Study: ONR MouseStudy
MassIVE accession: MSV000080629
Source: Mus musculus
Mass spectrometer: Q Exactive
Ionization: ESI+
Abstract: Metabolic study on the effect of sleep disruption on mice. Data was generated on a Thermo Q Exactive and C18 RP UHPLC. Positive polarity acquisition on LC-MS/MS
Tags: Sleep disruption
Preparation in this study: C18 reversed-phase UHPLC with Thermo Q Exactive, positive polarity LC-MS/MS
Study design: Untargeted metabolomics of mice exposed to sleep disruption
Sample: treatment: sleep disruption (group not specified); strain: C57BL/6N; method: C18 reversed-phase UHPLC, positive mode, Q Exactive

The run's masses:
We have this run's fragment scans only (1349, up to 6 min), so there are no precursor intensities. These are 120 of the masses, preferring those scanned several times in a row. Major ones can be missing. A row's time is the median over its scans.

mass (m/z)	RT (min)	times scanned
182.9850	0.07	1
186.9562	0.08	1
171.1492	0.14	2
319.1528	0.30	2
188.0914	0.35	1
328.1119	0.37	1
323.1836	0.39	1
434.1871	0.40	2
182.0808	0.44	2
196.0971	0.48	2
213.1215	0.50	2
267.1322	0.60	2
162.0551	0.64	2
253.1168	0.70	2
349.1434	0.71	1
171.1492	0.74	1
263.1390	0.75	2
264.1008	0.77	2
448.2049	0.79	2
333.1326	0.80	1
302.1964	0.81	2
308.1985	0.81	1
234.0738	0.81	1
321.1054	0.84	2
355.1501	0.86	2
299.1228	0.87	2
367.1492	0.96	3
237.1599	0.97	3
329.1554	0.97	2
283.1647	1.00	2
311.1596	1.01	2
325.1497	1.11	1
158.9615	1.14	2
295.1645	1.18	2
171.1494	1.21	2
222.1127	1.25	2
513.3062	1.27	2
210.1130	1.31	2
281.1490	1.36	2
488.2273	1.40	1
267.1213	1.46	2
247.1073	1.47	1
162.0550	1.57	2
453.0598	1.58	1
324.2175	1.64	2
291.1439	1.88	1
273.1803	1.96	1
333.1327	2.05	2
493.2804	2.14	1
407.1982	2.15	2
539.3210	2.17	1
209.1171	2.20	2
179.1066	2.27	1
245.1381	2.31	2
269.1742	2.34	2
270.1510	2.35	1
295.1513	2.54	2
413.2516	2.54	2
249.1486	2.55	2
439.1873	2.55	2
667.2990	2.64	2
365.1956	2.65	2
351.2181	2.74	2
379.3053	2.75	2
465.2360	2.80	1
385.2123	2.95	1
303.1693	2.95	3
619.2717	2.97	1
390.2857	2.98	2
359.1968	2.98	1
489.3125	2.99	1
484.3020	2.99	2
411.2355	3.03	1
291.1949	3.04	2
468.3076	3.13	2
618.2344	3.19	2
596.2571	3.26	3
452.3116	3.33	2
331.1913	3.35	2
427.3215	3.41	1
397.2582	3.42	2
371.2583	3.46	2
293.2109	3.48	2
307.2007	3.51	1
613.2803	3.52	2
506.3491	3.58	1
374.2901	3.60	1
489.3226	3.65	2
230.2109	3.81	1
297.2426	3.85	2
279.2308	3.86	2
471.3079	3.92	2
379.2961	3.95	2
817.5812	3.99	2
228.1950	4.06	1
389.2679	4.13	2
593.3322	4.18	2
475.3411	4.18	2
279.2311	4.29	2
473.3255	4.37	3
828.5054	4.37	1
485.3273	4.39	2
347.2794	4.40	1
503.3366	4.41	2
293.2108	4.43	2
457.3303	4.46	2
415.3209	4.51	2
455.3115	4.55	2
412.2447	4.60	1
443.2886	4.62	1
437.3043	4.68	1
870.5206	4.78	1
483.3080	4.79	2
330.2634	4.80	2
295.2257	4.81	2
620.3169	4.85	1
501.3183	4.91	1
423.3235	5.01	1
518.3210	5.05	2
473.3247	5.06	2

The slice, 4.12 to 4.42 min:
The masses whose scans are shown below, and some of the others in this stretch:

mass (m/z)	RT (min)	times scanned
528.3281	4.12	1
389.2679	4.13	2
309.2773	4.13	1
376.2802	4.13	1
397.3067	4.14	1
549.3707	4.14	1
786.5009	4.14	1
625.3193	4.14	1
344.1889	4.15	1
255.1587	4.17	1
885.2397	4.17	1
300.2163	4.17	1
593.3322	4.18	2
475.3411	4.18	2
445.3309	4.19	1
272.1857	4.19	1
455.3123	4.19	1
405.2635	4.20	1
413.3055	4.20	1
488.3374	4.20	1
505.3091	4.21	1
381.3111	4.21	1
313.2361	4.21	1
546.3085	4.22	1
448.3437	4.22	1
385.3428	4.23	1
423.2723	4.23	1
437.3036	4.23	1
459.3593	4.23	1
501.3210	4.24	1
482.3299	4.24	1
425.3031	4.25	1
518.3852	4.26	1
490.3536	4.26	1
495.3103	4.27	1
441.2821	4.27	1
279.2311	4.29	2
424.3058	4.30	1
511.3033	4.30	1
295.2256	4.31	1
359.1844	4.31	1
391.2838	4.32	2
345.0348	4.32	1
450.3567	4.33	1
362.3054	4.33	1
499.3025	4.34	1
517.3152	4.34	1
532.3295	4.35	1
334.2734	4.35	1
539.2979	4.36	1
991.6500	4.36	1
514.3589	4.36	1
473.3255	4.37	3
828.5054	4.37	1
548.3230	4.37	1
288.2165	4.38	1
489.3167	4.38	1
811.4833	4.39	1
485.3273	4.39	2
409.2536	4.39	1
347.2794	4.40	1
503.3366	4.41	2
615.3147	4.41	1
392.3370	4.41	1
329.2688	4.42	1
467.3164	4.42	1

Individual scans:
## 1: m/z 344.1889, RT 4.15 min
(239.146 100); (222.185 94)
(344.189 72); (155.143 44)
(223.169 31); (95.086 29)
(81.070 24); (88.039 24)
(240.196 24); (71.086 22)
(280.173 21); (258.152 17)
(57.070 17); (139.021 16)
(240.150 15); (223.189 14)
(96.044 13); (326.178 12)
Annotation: Likely formula C17H29NO4S ([M+H]+, ion C17H30NO4S+). Confidence 0.78. Likely class: Carboxylic acids and derivatives.
Peak formulas, by exact mass:
- m/z 344.189 C17H30NO4S+ (precursor)
- m/z 326.178 C17H28NO3S+
- m/z 280.173 C16H26NOS+
- m/z 258.152 C13H24NO2S+
- m/z 240.196 C14H26NO2+
- m/z 239.146 C14H23OS+
- m/z 223.169 C14H23O2+
- m/z 222.185 C14H24NO+
- m/z 155.143 C10H19O+
- m/z 139.021 C7H7OS+
- m/z 96.044 C5H6NO+
- m/z 95.086 C7H11+
- m/z 88.039 C3H6NO2+
- m/z 81.070 C6H9+
- m/z 71.086 C5H11+
- m/z 57.070 C4H9+

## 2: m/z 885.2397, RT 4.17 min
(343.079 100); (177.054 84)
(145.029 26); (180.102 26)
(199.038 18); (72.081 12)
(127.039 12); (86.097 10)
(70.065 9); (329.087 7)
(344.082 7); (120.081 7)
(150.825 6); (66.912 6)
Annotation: Likely formula C40H46O21 ([M+Na]+, ion C40H46NaO21+). Confidence 0.94. Likely class: Carboxylic acids and derivatives.
Structure candidates for C40H46O21 [M+Na]+, most likely first:
- 8% COc1cc(C=CC(=O)OCC2OC(COC(C)=O)(OC3OC(COC(C)=O)C(OC(C)=O)C(O)C3OC(C)=O)C(OC(=O)C=Cc3ccc(O)c(OC)c3)C2O)ccc1O
- 4% COc1cc(C=CC(=O)OCC2OC(COC(C)=O)(OC3OC(COC(C)=O)C(O)C(OC(C)=O)C3OC(C)=O)C(OC(=O)C=Cc3ccc(O)c(OC)c3)C2O)ccc1O
- 4% COc1cc(C=CC(=O)OCC2OC(CO)(OC3OC(COC(C)=O)C(OC(C)=O)C(OC(C)=O)C3OC(C)=O)C(OC(=O)C=Cc3ccc(O)c(OC)c3)C2O)ccc1O
- 4% COc1cc(C=CC(=O)OCC2OC(COC(C)=O)(OC3OC(COC(C)=O)C(OC(C)=O)C(OC(C)=O)C3O)C(OC(=O)C=Cc3ccc(O)c(OC)c3)C2O)ccc1O
- 80% not listed
Peak formulas, by exact mass:
- m/z 329.087 C14H17O9+
- m/z 177.054 C10H9O3+
- m/z 145.029 C9H5O2+
- m/z 127.039 C6H7O3+

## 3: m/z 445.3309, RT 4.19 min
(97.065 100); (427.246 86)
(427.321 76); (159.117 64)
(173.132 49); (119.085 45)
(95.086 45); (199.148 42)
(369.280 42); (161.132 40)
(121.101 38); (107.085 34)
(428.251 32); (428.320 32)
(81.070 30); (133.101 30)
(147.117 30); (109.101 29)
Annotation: Likely formula C28H44O4 ([M+H]+, ion C28H45O4+). Confidence 0.75.
Peak formulas, by exact mass:
- m/z 427.321 C28H43O3+
- m/z 369.280 C25H37O2+
- m/z 199.148 C15H19+
- m/z 173.132 C13H17+
- m/z 161.132 C12H17+
- m/z 159.117 C12H15+
- m/z 147.117 C11H15+
- m/z 119.085 C9H11+
- m/z 109.101 C8H13+
- m/z 107.085 C8H11+
- m/z 97.065 C6H9O+
- m/z 95.086 C7H11+
- m/z 81.070 C6H9+

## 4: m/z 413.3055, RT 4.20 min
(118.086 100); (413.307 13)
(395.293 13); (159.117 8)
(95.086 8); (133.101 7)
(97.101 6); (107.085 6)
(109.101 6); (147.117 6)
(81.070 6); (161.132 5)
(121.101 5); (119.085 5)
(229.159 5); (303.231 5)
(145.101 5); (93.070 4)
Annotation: Composition C27H41O3+; not identified further. Some main peaks are unassigned, so the spectrum may be mixed.

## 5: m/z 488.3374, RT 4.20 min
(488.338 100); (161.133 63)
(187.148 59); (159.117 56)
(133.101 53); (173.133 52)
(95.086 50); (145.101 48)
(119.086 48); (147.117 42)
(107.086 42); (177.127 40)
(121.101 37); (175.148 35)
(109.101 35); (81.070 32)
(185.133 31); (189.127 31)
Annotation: Tentative composition C29H46NO5+. This ion alone may not settle the call. Confidence 0.80.
Peak formulas, by exact mass:
- m/z 488.338 C29H46NO5+ (precursor)
- m/z 189.127 C13H17O+
- m/z 187.148 C14H19+
- m/z 185.133 C14H17+
- m/z 177.127 C12H17O+
- m/z 175.148 C13H19+
- m/z 173.133 C13H17+
- m/z 161.133 C12H17+
- m/z 159.117 C12H15+
- m/z 147.117 C11H15+
- m/z 145.101 C11H13+
- m/z 119.086 C9H11+
- m/z 109.101 C8H13+
- m/z 107.086 C8H11+
- m/z 95.086 C7H11+
- m/z 81.070 C6H9+

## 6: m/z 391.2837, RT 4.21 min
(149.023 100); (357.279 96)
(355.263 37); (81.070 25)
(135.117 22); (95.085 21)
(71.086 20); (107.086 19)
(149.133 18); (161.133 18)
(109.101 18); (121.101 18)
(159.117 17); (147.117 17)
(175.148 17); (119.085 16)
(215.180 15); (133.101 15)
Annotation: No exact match. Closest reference: ChenoDeoxyCholic acid, CC(CCC(=O)O)C1CCC2C3C(O)CC4CC(O)CCC4(C)C3CCC12C ([M+H-H2O]+ 375.2894), shifted by +15.9949 (+O). 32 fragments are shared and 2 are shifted. Ion formula C24H39O4+. The formula is firmer than the structure.
Peak formulas, by exact mass:
- m/z 355.263 C24H35O2+
- m/z 215.180 C16H23+
- m/z 175.148 C13H19+
- m/z 161.133 C12H17+
- m/z 159.117 C12H15+
- m/z 149.133 C11H17+
- m/z 147.117 C11H15+
- m/z 135.117 C10H15+
- m/z 119.085 C9H11+
- m/z 109.101 C8H13+
- m/z 107.086 C8H11+
- m/z 95.085 C7H11+
- m/z 81.070 C6H9+

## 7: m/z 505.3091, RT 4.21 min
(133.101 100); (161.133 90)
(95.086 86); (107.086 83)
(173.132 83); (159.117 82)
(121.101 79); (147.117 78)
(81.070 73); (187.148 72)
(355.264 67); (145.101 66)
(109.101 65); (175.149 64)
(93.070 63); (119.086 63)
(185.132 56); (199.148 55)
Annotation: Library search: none. Tentative formulas, best first: C28H45N2O4S+ 0.23. Fragments with one fitting formula: 173.132 C13H17+, 161.133 C12H17+, 159.117 C12H15+, 147.117 C11H15+, 145.101 C11H13+, 119.086 C9H11+, 109.101 C8H13+, 107.086 C8H11+, 95.086 C7H11+, 93.070 C7H9+, 81.070 C6H9+.

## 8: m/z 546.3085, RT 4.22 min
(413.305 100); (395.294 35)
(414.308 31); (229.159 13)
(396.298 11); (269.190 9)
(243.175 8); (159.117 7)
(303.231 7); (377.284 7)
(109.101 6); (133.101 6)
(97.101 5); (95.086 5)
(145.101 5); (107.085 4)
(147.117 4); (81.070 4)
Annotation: Tentative composition C27H48NO8S+.

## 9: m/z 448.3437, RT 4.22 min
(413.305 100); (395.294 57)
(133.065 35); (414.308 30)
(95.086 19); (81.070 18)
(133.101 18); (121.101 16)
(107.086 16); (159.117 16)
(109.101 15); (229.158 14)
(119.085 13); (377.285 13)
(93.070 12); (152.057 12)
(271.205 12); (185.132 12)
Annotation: [M+NH4]+ of C27H42O4; a weak lead is CC(CCCC(C)C1CCC2C3C(O)CC4=CC(=O)CCC4(C)C3CCC12C)C(=O)O or something close to it. Confidence 0.58. Likely class: Steroids and steroid derivatives.
Structure candidates for C27H42O4 [M+NH4]+, most likely first:
- 27% CC(CCCC(C)C1CCC2C3C(O)CC4=CC(=O)CCC4(C)C3CCC12C)C(=O)O
- 73% not listed
Peak formulas, by exact mass:
- m/z 413.305 C27H41O3+
- m/z 395.294 C27H39O2+
- m/z 377.285 C27H37O+
- m/z 271.205 C19H27O+
- m/z 229.158 C16H21O+
- m/z 185.132 C14H17+
- m/z 159.117 C12H15+
- m/z 133.065 C9H9O+
- m/z 119.085 C9H11+
- m/z 109.101 C8H13+
- m/z 107.086 C8H11+
- m/z 95.086 C7H11+
- m/z 93.070 C7H9+
- m/z 81.070 C6H9+

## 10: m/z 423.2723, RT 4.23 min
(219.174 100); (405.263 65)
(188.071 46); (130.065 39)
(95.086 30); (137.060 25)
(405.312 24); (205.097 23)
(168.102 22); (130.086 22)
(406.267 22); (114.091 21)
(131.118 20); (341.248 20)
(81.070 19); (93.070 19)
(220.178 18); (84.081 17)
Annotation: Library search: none. Formula: undetermined. Mass differences fit H2O to 405.263. Fragments with one fitting formula: 130.065 C9H8N+, 95.086 C7H11+, 93.070 C7H9+, 84.081 C5H10N+, 81.070 C6H9+.

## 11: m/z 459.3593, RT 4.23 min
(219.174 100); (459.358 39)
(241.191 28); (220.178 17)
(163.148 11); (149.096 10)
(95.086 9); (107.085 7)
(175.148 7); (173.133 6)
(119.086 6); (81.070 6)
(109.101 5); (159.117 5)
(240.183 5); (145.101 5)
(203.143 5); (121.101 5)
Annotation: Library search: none. Tentative formulas, best first: C28H47N2O3+ 0.16. Fragments with one fitting formula: 173.133 C13H17+, 163.148 C12H19+, 159.117 C12H15+, 119.086 C9H11+, 109.101 C8H13+, 107.085 C8H11+, 95.086 C7H11+, 81.070 C6H9+.

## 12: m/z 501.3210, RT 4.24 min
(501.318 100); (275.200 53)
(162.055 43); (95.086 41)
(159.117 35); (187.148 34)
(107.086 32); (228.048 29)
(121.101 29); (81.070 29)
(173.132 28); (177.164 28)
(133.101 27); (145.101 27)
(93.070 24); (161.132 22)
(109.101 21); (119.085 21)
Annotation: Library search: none. Formula: undetermined. Fragments with one fitting formula: 173.132 C13H17+, 161.132 C12H17+, 159.117 C12H15+, 145.101 C11H13+, 119.085 C9H11+, 109.101 C8H13+, 107.086 C8H11+, 95.086 C7H11+, 93.070 C7H9+, 81.070 C6H9+.

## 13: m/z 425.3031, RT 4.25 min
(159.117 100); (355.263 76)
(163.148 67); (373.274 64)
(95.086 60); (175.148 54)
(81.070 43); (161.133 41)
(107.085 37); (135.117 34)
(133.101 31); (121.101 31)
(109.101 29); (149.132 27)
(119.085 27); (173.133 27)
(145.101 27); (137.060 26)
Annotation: Tentative composition C28H41O3+. Confidence 0.74.
Structure candidates for C28H44O5 [M+H-2H2O]+, most likely first:
- 13% CC(CCC(=O)OCC=CCO)C1CCC2C3CC(=O)C4CC(O)CCC4(C)C3CCC12C
- 3% CC(CCC(=O)OCC#CCO)C1CCC2C3C(O)CC4CC(O)CCC4(C)C3CCC12C (in silico)
- 84% not listed
Peak formulas, by exact mass:
- m/z 373.274 C24H37O3+
- m/z 355.263 C24H35O2+
- m/z 175.148 C13H19+
- m/z 173.133 C13H17+
- m/z 163.148 C12H19+
- m/z 161.133 C12H17+
- m/z 159.117 C12H15+
- m/z 149.132 C11H17+
- m/z 145.101 C11H13+
- m/z 137.060 C8H9O2+
- m/z 135.117 C10H15+
- m/z 119.085 C9H11+
- m/z 109.101 C8H13+
- m/z 107.085 C8H11+
- m/z 95.086 C7H11+
- m/z 81.070 C6H9+

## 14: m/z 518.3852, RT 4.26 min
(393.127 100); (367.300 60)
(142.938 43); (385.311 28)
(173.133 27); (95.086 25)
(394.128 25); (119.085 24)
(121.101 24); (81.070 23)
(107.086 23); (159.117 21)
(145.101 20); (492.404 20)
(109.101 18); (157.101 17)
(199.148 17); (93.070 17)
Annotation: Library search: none. Formula: undetermined. Fragments with one fitting formula: 173.133 C13H17+, 159.117 C12H15+, 157.101 C12H13+, 145.101 C11H13+, 119.085 C9H11+, 109.101 C8H13+, 107.086 C8H11+, 95.086 C7H11+, 93.070 C7H9+, 81.070 C6H9+.

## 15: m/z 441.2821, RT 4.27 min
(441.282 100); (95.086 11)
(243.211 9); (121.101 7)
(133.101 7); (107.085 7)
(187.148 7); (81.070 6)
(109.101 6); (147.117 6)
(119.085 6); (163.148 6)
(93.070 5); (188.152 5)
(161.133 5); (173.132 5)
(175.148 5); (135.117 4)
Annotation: Tentative composition C24H41O7+. This ion alone may not settle the call. Confidence 0.58.
Peak formulas, by exact mass:
- m/z 441.282 C24H41O7+ (precursor)
- m/z 243.211 C18H27+
- m/z 187.148 C14H19+
- m/z 175.148 C13H19+
- m/z 173.132 C13H17+
- m/z 163.148 C12H19+
- m/z 161.133 C12H17+
- m/z 147.117 C11H15+
- m/z 135.117 C10H15+
- m/z 119.085 C9H11+
- m/z 109.101 C8H13+
- m/z 107.085 C8H11+
- m/z 95.086 C7H11+
- m/z 93.070 C7H9+
- m/z 81.070 C6H9+

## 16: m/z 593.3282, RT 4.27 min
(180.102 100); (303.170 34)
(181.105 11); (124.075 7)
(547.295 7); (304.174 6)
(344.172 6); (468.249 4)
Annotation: Tentatively Urobilinogen, CCC1=C(C)C(Cc2[nH]c(Cc3[nH]c(CC4NC(=O)C(C)=C4CC)c(C)c3CCC(=O)O)c(CCC(=O)O)c2C)NC1=O (C33H44N4O6, [M+H]+). Confidence 0.62.
Structure candidates for C33H44N4O6 [M+H]+, most likely first:
- 62% Urobilinogen, CCC1=C(C)C(Cc2[nH]c(Cc3[nH]c(CC4NC(=O)C(C)=C4CC)c(C)c3CCC(=O)O)c(CCC(=O)O)c2C)NC1=O
- 6% CCC1=C(C)C(Cc2[nH]c(Cc3[nH]c(CC4NC(=O)C(CC)=C4C)c(C)c3CCC(=O)O)c(CCC(=O)O)c2C)NC1=O
- 32% not listed
Peak formulas, by exact mass:
- m/z 547.295 C31H39N4O5+
- m/z 468.249 C26H34N3O5+
- m/z 303.170 C17H23N2O3+
- m/z 180.102 C10H14NO2+
- m/z 124.075 C7H10NO+

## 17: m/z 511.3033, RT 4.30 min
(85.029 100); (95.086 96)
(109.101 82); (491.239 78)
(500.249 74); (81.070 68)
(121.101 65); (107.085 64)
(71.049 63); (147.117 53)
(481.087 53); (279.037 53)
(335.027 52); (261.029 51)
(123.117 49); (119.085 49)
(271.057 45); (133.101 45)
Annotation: Tentative composition C28H47O6S+. A better scan would help confirm this. Confidence 0.82.
Peak formulas, by exact mass:
- m/z 147.117 C11H15+
- m/z 123.117 C9H15+
- m/z 119.085 C9H11+
- m/z 109.101 C8H13+
- m/z 107.085 C8H11+
- m/z 95.086 C7H11+
- m/z 85.029 C4H5O2+
- m/z 81.070 C6H9+
- m/z 71.049 C4H7O+

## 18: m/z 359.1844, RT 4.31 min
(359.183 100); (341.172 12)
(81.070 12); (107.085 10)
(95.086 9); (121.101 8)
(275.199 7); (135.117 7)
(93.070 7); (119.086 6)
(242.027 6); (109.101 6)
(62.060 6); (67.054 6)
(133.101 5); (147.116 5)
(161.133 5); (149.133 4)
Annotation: Tentative composition C19H28NaO5+. Confidence 0.54.
Peak formulas, by exact mass:
- m/z 359.183 C19H28NaO5+ (precursor)
- m/z 341.172 C19H26NaO4+
- m/z 161.133 C12H17+
- m/z 149.133 C11H17+
- m/z 147.116 C11H15+
- m/z 135.117 C10H15+
- m/z 119.086 C9H11+
- m/z 109.101 C8H13+
- m/z 107.085 C8H11+
- m/z 95.086 C7H11+
- m/z 93.070 C7H9+
- m/z 81.070 C6H9+
- m/z 67.054 C5H7+

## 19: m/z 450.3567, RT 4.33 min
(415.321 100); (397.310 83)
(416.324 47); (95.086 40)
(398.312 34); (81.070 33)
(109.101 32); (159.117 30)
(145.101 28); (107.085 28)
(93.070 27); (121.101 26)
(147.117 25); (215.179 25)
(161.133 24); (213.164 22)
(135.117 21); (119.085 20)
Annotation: Likely formula C27H44O4 ([M+NH4]+, ion C27H48NO4+). Confidence 0.78. Likely class: Steroids and steroid derivatives.
Peak formulas, by exact mass:
- m/z 415.321 C27H43O3+
- m/z 397.310 C27H41O2+
- m/z 215.179 C16H23+
- m/z 213.164 C16H21+
- m/z 161.133 C12H17+
- m/z 159.117 C12H15+
- m/z 147.117 C11H15+
- m/z 145.101 C11H13+
- m/z 135.117 C10H15+
- m/z 119.085 C9H11+
- m/z 109.101 C8H13+
- m/z 107.085 C8H11+
- m/z 95.086 C7H11+
- m/z 93.070 C7H9+
- m/z 81.070 C6H9+

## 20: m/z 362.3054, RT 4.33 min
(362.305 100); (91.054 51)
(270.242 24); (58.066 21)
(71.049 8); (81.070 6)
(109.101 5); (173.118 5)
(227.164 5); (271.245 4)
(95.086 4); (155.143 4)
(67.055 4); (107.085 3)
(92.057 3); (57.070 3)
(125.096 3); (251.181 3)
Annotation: Tentative composition C23H40NO2+. A better scan would help confirm this. Confidence 0.70.
Peak formulas, by exact mass:
- m/z 362.305 C23H40NO2+ (precursor)
- m/z 270.242 C16H32NO2+
- m/z 155.143 C10H19O+
- m/z 125.096 C8H13O+
- m/z 109.101 C8H13+
- m/z 107.085 C8H11+
- m/z 95.086 C7H11+
- m/z 91.054 C7H7+
- m/z 81.070 C6H9+
- m/z 71.049 C4H7O+
- m/z 67.055 C5H7+
- m/z 58.066 C3H8N+
- m/z 57.070 C4H9+

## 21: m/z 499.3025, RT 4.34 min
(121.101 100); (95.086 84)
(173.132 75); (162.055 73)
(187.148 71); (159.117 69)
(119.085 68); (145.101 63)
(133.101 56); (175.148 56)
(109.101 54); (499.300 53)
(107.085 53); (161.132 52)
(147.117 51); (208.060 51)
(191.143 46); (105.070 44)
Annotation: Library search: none. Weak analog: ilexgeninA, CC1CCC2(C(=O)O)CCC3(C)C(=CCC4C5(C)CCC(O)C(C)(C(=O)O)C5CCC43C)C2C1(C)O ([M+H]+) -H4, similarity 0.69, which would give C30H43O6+. Tentative formulas, best first: C25H43N2O8+ 0.55. Top candidate: [M+H]+ of C25H42N2O8. Under C25H43N2O8+: assigned ions: 208.060 C10H10NO4+, 191.143 C13H19O+, 187.148 C14H19+, 175.148 C13H19+, 173.132 C13H17+, 162.055 C9H8NO2+, 161.132 C12H17+, 159.117 C12H15+, 147.117 C11H15+, 145.101 C11H13+, 119.085 C9H11+, 109.101 C8H13+, 107.085 C8H11+, 105.070 C8H9+, 95.086 C7H11+.

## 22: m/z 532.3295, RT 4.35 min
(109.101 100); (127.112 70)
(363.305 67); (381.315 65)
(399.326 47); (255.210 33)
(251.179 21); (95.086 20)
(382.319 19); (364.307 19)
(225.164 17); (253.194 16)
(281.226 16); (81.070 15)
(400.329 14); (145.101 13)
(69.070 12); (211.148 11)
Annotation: Tentative composition C27H50NO7S+. Confidence 0.54.
Peak formulas, by exact mass:
- m/z 281.226 C21H29+
- m/z 255.210 C19H27+
- m/z 253.194 C19H25+
- m/z 251.179 C19H23+
- m/z 225.164 C17H21+
- m/z 211.148 C16H19+
- m/z 145.101 C11H13+
- m/z 127.112 C8H15O+
- m/z 109.101 C8H13+
- m/z 95.086 C7H11+
- m/z 81.070 C6H9+
- m/z 69.070 C5H9+

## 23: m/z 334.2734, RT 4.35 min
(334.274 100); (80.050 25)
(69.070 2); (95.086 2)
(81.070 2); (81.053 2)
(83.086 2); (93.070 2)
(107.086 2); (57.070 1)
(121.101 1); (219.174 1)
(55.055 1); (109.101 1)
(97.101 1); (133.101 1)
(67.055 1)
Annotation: Likely 16-pyridin-1-ium-1-ylhexadecanoic acid, O=C(O)CCCCCCCCCCCCCCC[n+]1ccccc1 or a close isomer (C21H36NO2, [M]+). Confidence 0.70.
Peak formulas, by exact mass:
- m/z 334.274 C21H36NO2+ (precursor)
- m/z 219.174 C15H23O+
- m/z 109.101 C8H13+
- m/z 107.086 C8H11+
- m/z 97.101 C7H13+
- m/z 95.086 C7H11+
- m/z 93.070 C7H9+
- m/z 83.086 C6H11+
- m/z 81.070 C6H9+
- m/z 80.050 C5H6N+
- m/z 69.070 C5H9+
- m/z 67.055 C5H7+
- m/z 57.070 C4H9+
- m/z 55.055 C4H7+

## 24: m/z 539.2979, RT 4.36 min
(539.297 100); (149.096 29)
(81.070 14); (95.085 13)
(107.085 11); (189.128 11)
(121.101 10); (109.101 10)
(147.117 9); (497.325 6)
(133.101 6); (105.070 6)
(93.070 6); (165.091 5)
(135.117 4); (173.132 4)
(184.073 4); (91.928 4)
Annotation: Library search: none. Formula: undetermined. Fragments with one fitting formula: 147.117 C11H15+, 135.117 C10H15+, 109.101 C8H13+, 107.085 C8H11+, 105.070 C8H9+, 95.085 C7H11+, 93.070 C7H9+, 81.070 C6H9+.

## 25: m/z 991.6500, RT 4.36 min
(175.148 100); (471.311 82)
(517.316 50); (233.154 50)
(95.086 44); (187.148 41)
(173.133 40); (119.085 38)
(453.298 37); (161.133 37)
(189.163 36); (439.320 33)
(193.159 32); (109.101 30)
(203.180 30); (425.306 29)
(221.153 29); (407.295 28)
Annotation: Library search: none. Formula: undetermined. Fragments with one fitting formula: 173.133 C13H17+, 161.133 C12H17+, 119.085 C9H11+, 109.101 C8H13+, 95.086 C7H11+.

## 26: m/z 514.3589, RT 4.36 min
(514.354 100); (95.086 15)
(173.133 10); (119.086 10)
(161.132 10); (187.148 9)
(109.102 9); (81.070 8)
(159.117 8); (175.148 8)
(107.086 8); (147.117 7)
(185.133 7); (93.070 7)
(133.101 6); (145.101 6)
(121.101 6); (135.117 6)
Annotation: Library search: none. Tentative formulas, best first: C24H52NO10+ 0.11. Fragments with one fitting formula: 173.133 C13H17+, 161.132 C12H17+, 159.117 C12H15+, 147.117 C11H15+, 145.101 C11H13+, 135.117 C10H15+, 119.086 C9H11+, 109.102 C8H13+, 107.086 C8H11+, 95.086 C7H11+, 93.070 C7H9+, 81.070 C6H9+.

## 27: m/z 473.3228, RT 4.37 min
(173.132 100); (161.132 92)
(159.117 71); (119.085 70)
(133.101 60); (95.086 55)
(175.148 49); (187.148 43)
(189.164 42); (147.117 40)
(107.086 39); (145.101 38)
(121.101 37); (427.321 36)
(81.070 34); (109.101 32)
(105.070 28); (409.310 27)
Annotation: Likely formula C29H44O5 ([M+H]+, ion C29H45O5+). A better scan would help confirm this. Confidence 0.83.
Peak formulas, by exact mass:
- m/z 427.321 C28H43O3+
- m/z 409.310 C28H41O2+
- m/z 189.164 C14H21+
- m/z 187.148 C14H19+
- m/z 175.148 C13H19+
- m/z 173.132 C13H17+
- m/z 161.132 C12H17+
- m/z 159.117 C12H15+
- m/z 147.117 C11H15+
- m/z 145.101 C11H13+
- m/z 119.085 C9H11+
- m/z 109.101 C8H13+
- m/z 107.086 C8H11+
- m/z 105.070 C8H9+
- m/z 95.086 C7H11+
- m/z 81.070 C6H9+

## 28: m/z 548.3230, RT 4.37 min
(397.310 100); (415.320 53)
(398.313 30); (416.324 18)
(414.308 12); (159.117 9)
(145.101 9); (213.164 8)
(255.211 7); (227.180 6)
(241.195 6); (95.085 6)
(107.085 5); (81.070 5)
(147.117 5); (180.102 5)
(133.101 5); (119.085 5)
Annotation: Likely formula C27H46O8S ([M+NH4]+, ion C27H50NO8S+).

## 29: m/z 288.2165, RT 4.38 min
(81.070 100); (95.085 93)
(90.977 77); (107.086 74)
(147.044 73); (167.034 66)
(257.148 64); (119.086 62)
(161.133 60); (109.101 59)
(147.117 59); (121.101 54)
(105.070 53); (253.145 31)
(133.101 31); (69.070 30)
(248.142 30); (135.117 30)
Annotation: Tentative composition C15H30NO4+. Confidence 0.76.
Peak formulas, by exact mass:
- m/z 161.133 C12H17+
- m/z 147.117 C11H15+
- m/z 135.117 C10H15+
- m/z 119.086 C9H11+
- m/z 109.101 C8H13+
- m/z 107.086 C8H11+
- m/z 105.070 C8H9+
- m/z 95.085 C7H11+
- m/z 81.070 C6H9+
- m/z 69.070 C5H9+

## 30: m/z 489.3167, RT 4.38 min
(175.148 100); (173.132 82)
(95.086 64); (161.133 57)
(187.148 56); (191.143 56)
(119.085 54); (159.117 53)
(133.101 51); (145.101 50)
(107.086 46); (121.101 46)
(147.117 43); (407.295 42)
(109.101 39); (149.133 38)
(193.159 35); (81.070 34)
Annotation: Tentative composition C29H45O6+. A better scan would help confirm this. Confidence 0.86.
Structure candidates for C29H44O6 [M+H]+, most likely first:
- 11% CC1(C)CCC2(C(=O)O)CCC3=C(CCC4C3(C)CCC3C4(C)CC(O)C(O)C3(C)C(=O)O)C2C1
- 89% not listed
Peak formulas, by exact mass:
- m/z 407.295 C28H39O2+
- m/z 193.159 C13H21O+
- m/z 191.143 C13H19O+
- m/z 187.148 C14H19+
- m/z 175.148 C13H19+
- m/z 173.132 C13H17+
- m/z 161.133 C12H17+
- m/z 159.117 C12H15+
- m/z 149.133 C11H17+
- m/z 147.117 C11H15+
- m/z 145.101 C11H13+
- m/z 119.085 C9H11+
- m/z 109.101 C8H13+
- m/z 107.086 C8H11+
- m/z 95.086 C7H11+
- m/z 81.070 C6H9+

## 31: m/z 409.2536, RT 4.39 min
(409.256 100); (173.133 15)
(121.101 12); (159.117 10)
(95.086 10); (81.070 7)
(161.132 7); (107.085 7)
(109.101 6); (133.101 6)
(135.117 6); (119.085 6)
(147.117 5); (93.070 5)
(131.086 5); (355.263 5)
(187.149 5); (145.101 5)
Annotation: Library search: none. Tentative formulas, best first: C18H37N2O8+ 0.14. Fragments with one fitting formula: 173.133 C13H17+, 161.132 C12H17+, 159.117 C12H15+, 147.117 C11H15+, 145.101 C11H13+, 135.117 C10H15+, 131.086 C10H11+, 119.085 C9H11+, 109.101 C8H13+, 107.085 C8H11+, 95.086 C7H11+, 93.070 C7H9+, 81.070 C6H9+.

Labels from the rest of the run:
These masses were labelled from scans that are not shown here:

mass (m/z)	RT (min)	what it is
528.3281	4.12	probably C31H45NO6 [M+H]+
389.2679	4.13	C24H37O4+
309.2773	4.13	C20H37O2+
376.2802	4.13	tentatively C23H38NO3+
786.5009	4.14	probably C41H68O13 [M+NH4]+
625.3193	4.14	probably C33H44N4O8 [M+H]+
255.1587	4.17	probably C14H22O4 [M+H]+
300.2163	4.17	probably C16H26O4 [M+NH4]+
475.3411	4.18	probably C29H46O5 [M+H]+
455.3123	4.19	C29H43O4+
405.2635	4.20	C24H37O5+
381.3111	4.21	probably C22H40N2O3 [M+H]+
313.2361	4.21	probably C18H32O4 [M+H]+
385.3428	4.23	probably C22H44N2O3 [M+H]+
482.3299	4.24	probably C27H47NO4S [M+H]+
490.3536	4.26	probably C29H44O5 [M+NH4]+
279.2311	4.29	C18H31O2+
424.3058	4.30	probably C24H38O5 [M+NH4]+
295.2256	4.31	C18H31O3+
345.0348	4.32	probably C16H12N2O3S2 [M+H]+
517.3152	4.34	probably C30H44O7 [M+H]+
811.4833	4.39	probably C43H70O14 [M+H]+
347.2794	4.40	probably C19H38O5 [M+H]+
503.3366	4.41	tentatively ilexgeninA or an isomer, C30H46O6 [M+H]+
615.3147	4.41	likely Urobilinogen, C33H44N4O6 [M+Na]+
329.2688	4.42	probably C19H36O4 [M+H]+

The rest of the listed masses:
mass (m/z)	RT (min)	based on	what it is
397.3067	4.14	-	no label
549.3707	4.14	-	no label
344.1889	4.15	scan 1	probably C17H29NO4S [M+H]+
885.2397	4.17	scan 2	probably C40H46O21 [M+Na]+
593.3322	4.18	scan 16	tentatively Urobilinogen, C33H44N4O6 [M+H]+
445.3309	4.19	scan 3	probably C28H44O4 [M+H]+
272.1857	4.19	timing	probably [M+NH4]+ of the molecule that gives 255.1587 (C14H22O4)
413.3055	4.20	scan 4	probably C27H41O3+ (the spectrum may be mixed)
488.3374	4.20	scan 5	tentatively C29H46NO5+
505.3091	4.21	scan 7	no label
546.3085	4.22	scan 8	tentatively C27H48NO8S+
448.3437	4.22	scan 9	tentatively CC(CCCC(C)C1CCC2C3C(O)CC4=CC(=O)CCC4(C)C3CCC12C)C(=O)O or an isomer, C27H42O4 [M+NH4]+
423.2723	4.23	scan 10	no label
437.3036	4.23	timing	probably [M+H-2H2O]+ of the molecule that gives 490.3536 (C29H44O5)
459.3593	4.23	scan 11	no label
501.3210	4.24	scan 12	no label
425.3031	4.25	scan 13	tentatively C28H41O3+
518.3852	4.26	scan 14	no label
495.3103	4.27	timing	probably [M+Na]+ of the molecule that gives 490.3536 (C29H44O5)
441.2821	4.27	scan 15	tentatively C24H41O7+
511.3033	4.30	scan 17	tentatively C28H47O6S+
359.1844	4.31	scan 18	tentatively C19H28NaO5+
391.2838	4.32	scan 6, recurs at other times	C24H39O4+ (perhaps background, or a peak's tail)
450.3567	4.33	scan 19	probably C27H44O4 [M+NH4]+
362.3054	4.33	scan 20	tentatively C23H40NO2+
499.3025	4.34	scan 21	no label
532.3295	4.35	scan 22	tentatively C27H50NO7S+
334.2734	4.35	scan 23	likely 16-pyridin-1-ium-1-ylhexadecanoic acid or an isomer, C21H36NO2 [M]+
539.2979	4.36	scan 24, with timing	probably [M+Na]+ of the molecule that gives 517.3152 (C30H44O7)
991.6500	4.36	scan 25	no label
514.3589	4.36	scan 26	no label
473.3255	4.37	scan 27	probably C29H44O5 [M+H]+
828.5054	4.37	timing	probably [M+NH4]+ of the molecule that gives 811.4833 (C43H70O14)
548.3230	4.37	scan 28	probably C27H46O8S [M+NH4]+
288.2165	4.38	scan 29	tentatively C15H30NO4+
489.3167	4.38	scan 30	tentatively C29H45O6+
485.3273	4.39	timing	probably [M+H-H2O]+ of the molecule that gives 503.3366 (tentatively ilexgeninA or an isomer)
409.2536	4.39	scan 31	no label
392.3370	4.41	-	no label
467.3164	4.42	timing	probably [M+H-2H2O]+ of the molecule that gives 503.3366 (tentatively ilexgeninA or an isomer)

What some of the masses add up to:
- At 4.17 min, 2 masses probably come from one molecule, C14H22O4: 255.1587 [M+H]+ and 272.1857 [M+NH4]+.
- At 4.26 min, 3 masses probably come from one molecule, C29H44O5: 490.3536 [M+NH4]+, 495.3103 [M+Na]+ and 437.3036 [M+H-2H2O]+.
- At 4.34 min, 2 masses probably come from one molecule, C30H44O7: 517.3152 [M+H]+ and 539.2979 [M+Na]+.
- At 4.39 min, 2 masses probably come from one molecule, C43H70O14: 811.4833 [M+H]+ and 828.5054 [M+NH4]+.
- At 4.41 min, 3 masses probably come from one molecule, tentatively ilexgeninA or an isomer (C30H46O6): 503.3366 [M+H]+, 485.3273 [M+H-H2O]+ and 467.3164 [M+H-2H2O]+.